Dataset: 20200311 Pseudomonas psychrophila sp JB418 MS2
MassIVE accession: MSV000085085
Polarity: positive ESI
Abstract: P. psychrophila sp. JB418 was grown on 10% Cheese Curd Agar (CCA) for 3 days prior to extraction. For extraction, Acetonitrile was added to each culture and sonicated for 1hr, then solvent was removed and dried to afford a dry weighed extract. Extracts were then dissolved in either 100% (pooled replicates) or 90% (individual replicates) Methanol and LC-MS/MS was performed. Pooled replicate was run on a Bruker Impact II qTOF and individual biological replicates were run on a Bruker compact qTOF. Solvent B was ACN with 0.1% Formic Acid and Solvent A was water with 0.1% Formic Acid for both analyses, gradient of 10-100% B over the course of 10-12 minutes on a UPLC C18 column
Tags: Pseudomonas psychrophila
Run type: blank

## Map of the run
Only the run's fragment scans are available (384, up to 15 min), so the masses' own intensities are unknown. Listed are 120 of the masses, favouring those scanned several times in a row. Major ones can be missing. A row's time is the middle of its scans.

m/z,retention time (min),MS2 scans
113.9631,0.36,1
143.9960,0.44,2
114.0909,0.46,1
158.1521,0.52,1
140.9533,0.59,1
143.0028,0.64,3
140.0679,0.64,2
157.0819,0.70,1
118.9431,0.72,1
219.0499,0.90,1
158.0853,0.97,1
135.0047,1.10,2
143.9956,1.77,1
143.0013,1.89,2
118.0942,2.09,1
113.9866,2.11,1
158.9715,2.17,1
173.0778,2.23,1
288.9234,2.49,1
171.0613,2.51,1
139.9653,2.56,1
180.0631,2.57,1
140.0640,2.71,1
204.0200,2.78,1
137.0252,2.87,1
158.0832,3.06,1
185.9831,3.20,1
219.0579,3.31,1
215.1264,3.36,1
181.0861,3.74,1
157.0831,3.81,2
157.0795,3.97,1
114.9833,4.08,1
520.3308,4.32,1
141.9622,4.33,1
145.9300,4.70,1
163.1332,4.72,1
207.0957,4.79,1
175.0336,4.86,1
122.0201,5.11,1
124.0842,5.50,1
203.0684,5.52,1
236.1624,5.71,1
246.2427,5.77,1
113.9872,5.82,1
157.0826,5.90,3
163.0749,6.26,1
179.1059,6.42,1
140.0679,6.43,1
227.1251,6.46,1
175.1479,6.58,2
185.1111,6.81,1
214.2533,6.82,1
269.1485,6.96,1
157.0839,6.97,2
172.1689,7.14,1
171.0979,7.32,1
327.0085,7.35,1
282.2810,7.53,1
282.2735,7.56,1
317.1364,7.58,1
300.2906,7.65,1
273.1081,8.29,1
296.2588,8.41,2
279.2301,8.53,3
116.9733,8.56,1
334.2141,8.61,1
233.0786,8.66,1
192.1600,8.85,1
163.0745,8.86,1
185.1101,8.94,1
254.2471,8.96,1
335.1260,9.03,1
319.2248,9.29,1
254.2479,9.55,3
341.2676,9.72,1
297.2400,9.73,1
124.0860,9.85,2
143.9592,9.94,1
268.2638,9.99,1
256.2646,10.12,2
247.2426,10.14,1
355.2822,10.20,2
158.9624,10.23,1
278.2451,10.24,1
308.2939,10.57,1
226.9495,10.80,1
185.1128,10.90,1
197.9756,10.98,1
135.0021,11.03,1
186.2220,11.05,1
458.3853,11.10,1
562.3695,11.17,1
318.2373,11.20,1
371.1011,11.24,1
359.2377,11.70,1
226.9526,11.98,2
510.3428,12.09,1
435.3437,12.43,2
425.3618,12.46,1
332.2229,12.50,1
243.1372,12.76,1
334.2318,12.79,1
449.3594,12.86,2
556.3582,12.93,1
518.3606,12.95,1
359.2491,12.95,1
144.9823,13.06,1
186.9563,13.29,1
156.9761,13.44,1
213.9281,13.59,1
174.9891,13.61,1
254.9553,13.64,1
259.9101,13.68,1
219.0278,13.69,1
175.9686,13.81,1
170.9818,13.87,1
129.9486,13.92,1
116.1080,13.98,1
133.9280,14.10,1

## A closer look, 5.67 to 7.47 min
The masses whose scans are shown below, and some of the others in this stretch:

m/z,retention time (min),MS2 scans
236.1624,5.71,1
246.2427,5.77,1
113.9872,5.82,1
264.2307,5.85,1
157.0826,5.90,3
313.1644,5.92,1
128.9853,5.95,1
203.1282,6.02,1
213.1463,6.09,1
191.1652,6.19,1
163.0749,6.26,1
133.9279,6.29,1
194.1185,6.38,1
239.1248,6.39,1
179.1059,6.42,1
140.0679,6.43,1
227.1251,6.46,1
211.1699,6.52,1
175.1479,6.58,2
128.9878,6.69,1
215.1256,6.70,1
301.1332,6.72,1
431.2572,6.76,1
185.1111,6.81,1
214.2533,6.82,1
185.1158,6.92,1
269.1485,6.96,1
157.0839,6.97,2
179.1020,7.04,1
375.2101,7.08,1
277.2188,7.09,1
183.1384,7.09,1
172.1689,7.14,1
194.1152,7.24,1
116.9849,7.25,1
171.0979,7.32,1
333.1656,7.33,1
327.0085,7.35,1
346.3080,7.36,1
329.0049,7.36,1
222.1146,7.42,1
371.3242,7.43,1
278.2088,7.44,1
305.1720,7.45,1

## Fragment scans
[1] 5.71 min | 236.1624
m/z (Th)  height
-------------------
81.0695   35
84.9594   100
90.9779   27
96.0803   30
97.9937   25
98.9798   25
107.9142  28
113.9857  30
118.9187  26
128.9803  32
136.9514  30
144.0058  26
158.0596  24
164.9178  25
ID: Not annotated.

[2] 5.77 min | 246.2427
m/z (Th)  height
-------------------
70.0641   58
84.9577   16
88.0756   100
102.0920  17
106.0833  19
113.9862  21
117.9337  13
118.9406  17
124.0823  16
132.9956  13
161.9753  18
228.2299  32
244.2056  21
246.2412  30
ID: Ion formula C14H32NO2+; adduct and structure open. Much of the strong signal is not assigned to this ion.

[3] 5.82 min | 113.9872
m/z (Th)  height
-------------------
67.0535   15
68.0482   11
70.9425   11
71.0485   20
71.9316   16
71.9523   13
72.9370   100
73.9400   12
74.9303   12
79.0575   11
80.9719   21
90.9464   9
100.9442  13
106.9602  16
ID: Unassigned.

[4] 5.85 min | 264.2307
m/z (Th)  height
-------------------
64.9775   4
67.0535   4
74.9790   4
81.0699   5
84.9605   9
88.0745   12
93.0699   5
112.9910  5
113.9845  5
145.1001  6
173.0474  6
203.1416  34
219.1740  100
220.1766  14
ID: Formula candidates: C17H30NO+ 0.27.

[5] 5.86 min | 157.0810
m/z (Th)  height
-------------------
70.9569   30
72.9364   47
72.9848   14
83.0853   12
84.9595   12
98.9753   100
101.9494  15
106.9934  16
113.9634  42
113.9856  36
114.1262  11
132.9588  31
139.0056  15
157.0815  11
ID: No confident match or formula.

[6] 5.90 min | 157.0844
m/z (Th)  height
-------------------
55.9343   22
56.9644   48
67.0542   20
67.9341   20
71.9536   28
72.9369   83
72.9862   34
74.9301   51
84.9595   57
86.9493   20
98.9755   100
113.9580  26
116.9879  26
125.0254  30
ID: Unassigned.

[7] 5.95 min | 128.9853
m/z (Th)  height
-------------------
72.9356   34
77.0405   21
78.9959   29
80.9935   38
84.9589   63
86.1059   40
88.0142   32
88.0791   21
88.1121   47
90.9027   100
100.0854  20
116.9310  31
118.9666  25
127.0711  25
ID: No annotation.

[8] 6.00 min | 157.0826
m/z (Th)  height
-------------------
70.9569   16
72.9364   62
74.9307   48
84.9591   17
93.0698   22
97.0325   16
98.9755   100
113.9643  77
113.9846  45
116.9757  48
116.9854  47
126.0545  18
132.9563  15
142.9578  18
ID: No confident match or formula.

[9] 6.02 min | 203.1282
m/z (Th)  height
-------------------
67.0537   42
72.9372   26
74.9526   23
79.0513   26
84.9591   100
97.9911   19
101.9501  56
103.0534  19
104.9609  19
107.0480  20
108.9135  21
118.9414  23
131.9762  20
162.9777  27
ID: No annotation.

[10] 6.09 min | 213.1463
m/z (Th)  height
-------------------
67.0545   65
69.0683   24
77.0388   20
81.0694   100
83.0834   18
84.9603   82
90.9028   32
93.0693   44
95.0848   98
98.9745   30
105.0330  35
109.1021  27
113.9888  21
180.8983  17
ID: Unknown.

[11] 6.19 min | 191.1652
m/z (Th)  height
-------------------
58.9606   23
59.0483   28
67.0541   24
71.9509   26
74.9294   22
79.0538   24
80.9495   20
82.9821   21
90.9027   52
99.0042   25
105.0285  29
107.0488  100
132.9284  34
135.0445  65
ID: Not annotated.

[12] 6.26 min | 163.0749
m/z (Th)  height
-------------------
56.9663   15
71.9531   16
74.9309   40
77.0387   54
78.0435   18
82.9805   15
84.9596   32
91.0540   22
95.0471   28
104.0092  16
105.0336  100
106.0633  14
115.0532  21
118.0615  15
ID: C10H11O2+; most likely C10H10O2 as [M+H]+. No structure assigned. Much of the strong signal is not assigned to this ion.

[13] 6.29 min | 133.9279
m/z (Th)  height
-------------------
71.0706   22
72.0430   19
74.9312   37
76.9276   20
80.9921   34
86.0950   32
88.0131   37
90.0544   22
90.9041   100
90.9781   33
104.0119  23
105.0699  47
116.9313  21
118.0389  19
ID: Unassigned.

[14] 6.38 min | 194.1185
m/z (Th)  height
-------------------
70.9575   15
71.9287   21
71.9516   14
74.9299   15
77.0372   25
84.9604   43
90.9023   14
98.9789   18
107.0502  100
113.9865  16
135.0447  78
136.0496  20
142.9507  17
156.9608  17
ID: C11H16NO2+; most likely C11H15NO2 as [M+H]+. No structure assigned. Much of the strong signal is not assigned to this ion.

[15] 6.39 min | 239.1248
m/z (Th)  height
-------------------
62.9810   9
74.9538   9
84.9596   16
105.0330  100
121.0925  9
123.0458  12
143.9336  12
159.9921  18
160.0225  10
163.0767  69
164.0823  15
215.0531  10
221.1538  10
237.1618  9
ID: Unknown.

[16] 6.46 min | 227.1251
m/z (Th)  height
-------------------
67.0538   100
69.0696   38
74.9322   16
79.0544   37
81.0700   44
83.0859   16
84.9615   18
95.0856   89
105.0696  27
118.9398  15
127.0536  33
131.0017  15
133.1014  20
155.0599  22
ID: Tentative composition C10H20NaO4+. This spectrum alone may not be enough to confirm it.
Peak formulas, by exact mass:
- 67.0538 C5H7+
- 69.0696 C5H9+ (loss of C5H11NaO4)
- 79.0544 C6H7+
- 81.0700 C6H9+
- 83.0859 C6H11+ (loss of C4H9NaO4)
- 95.0856 C7H11+
- 105.0696 C8H9+
- 133.1014 C10H13+

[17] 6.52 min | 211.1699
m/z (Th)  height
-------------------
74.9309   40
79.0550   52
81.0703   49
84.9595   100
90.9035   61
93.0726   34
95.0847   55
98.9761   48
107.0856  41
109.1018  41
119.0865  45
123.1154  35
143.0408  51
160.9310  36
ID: Unknown.

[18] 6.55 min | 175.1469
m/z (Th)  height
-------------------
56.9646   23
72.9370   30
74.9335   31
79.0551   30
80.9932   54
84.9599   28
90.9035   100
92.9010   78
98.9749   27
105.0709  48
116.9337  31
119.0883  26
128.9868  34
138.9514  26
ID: Tentative composition C13H19+. This scan alone may not settle the call. Much of the strong signal is not assigned to this ion.

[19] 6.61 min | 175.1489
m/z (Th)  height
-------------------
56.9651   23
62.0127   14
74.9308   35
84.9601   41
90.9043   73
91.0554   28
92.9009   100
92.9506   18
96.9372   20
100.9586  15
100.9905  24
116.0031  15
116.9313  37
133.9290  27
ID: Tentative composition C13H19+. This scan alone may not settle the call. Much of the strong signal is not assigned to this ion.

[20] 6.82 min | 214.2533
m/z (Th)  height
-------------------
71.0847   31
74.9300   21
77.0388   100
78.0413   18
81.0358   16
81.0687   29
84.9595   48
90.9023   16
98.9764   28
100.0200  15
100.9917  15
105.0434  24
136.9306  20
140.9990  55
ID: Tentative composition C14H32N+. Much of the strong signal is not assigned to this ion.

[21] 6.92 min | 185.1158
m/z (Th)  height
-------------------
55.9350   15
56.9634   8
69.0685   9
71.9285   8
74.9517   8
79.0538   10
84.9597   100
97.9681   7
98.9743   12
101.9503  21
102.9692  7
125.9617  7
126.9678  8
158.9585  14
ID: Unassigned.

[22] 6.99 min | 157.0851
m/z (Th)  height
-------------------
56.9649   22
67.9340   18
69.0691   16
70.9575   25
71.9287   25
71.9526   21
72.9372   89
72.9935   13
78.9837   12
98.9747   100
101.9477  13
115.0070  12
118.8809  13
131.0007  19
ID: Unassigned.

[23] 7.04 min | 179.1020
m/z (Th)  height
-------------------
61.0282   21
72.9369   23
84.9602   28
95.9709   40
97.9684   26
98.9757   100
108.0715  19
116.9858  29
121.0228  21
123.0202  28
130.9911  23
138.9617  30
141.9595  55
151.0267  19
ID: No annotation.

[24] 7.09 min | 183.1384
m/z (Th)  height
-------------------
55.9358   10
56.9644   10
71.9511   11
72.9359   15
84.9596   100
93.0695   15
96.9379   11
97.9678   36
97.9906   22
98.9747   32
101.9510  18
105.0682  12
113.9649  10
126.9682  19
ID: Tentative composition C11H19O2+. Much of the strong signal is not assigned to this ion.

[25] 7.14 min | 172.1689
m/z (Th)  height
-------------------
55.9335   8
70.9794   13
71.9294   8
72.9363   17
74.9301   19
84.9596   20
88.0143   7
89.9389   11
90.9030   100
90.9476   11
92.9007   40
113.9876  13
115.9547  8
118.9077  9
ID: Unassigned.

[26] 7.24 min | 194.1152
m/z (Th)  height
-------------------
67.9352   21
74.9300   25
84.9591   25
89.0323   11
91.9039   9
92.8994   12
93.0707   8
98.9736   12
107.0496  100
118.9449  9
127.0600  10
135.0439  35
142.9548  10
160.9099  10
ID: No annotation.

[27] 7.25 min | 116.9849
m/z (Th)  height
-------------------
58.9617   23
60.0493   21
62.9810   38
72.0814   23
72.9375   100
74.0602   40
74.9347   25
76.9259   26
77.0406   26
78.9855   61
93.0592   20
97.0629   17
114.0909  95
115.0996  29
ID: Not annotated.

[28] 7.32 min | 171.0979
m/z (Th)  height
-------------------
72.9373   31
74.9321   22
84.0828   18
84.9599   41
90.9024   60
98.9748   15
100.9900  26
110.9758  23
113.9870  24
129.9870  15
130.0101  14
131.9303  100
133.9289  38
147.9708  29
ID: Unknown.

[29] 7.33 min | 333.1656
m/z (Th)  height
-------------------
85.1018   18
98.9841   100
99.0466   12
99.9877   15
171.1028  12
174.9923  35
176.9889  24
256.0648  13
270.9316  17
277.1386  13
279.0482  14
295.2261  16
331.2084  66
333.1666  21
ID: No annotation.

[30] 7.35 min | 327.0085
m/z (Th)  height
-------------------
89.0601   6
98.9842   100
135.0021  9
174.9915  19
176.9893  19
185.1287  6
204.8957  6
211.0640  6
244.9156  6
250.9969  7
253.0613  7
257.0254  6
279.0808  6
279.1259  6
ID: C9H19Cl3O4P+; most likely C9H18Cl3O4P as [M+H]+. No structure assigned.

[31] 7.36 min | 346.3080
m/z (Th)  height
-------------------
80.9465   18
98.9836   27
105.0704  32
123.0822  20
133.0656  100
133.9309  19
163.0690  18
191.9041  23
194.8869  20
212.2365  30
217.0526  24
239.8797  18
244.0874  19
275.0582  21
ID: Not annotated.

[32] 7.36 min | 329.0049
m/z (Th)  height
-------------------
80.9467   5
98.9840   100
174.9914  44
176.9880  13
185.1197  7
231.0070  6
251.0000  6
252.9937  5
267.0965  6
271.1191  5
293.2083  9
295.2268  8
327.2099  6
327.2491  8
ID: Tentative composition C9H19Cl3O4P+. The selected precursor is its M+2 isotope peak.

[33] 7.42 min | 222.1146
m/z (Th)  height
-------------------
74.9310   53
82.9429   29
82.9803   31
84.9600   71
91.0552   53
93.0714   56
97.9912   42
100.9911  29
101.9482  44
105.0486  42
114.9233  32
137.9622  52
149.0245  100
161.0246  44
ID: Mass differences fit C5H7NO3 to 93.0714.

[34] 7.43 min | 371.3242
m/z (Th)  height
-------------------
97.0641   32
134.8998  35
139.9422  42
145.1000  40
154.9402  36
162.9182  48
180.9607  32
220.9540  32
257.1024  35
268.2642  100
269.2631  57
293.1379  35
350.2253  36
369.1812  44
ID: Tentative composition C21H43N2O3+. This scan alone may not settle the call. Much of the strong signal is not assigned to this ion.

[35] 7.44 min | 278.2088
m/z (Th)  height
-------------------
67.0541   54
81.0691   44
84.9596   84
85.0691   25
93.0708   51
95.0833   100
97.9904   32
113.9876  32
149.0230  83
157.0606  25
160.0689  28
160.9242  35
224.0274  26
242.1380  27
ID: Unknown.

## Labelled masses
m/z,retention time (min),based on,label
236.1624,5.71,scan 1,unassigned
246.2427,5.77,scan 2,probably C14H32NO2+ (the spectrum may be mixed)
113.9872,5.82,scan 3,unassigned
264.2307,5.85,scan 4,unassigned
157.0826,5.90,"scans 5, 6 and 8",unassigned
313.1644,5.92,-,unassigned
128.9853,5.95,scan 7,unassigned
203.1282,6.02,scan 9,unassigned
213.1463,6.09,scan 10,unassigned
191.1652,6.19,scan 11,unassigned
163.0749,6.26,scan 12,probably C10H10O2 [M+H]+ (the spectrum may be mixed)
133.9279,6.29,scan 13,unassigned
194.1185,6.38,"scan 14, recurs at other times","probably C11H15NO2 [M+H]+ (the spectrum may be mixed) (perhaps background, or a peak's tail)"
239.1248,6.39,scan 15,unassigned
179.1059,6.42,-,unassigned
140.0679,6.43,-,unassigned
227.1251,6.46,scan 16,tentatively C10H20NaO4+
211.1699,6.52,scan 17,unassigned
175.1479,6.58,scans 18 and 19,tentatively C13H19+ (the spectrum may be mixed)
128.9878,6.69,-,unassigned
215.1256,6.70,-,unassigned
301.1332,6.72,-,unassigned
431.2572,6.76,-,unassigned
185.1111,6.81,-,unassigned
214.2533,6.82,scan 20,tentatively C14H32N+ (the spectrum may be mixed)
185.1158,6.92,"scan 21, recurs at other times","unassigned (perhaps background, or a peak's tail)"
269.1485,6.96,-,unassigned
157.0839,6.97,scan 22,unassigned
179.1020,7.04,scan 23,unassigned
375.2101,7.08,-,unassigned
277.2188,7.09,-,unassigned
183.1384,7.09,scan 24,tentatively C11H19O2+ (the spectrum may be mixed)
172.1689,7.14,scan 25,unassigned
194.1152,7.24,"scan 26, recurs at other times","unassigned (perhaps background, or a peak's tail)"
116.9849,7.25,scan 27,unassigned
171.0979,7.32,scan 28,unassigned
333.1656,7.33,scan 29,unassigned
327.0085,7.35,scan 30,probably C9H18Cl3O4P [M+H]+
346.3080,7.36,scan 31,unassigned
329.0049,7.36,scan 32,perhaps an isotope peak of C9H19Cl3O4P+
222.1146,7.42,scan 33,unassigned
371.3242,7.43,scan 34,tentatively C21H43N2O3+ (the spectrum may be mixed)
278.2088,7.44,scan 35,unassigned
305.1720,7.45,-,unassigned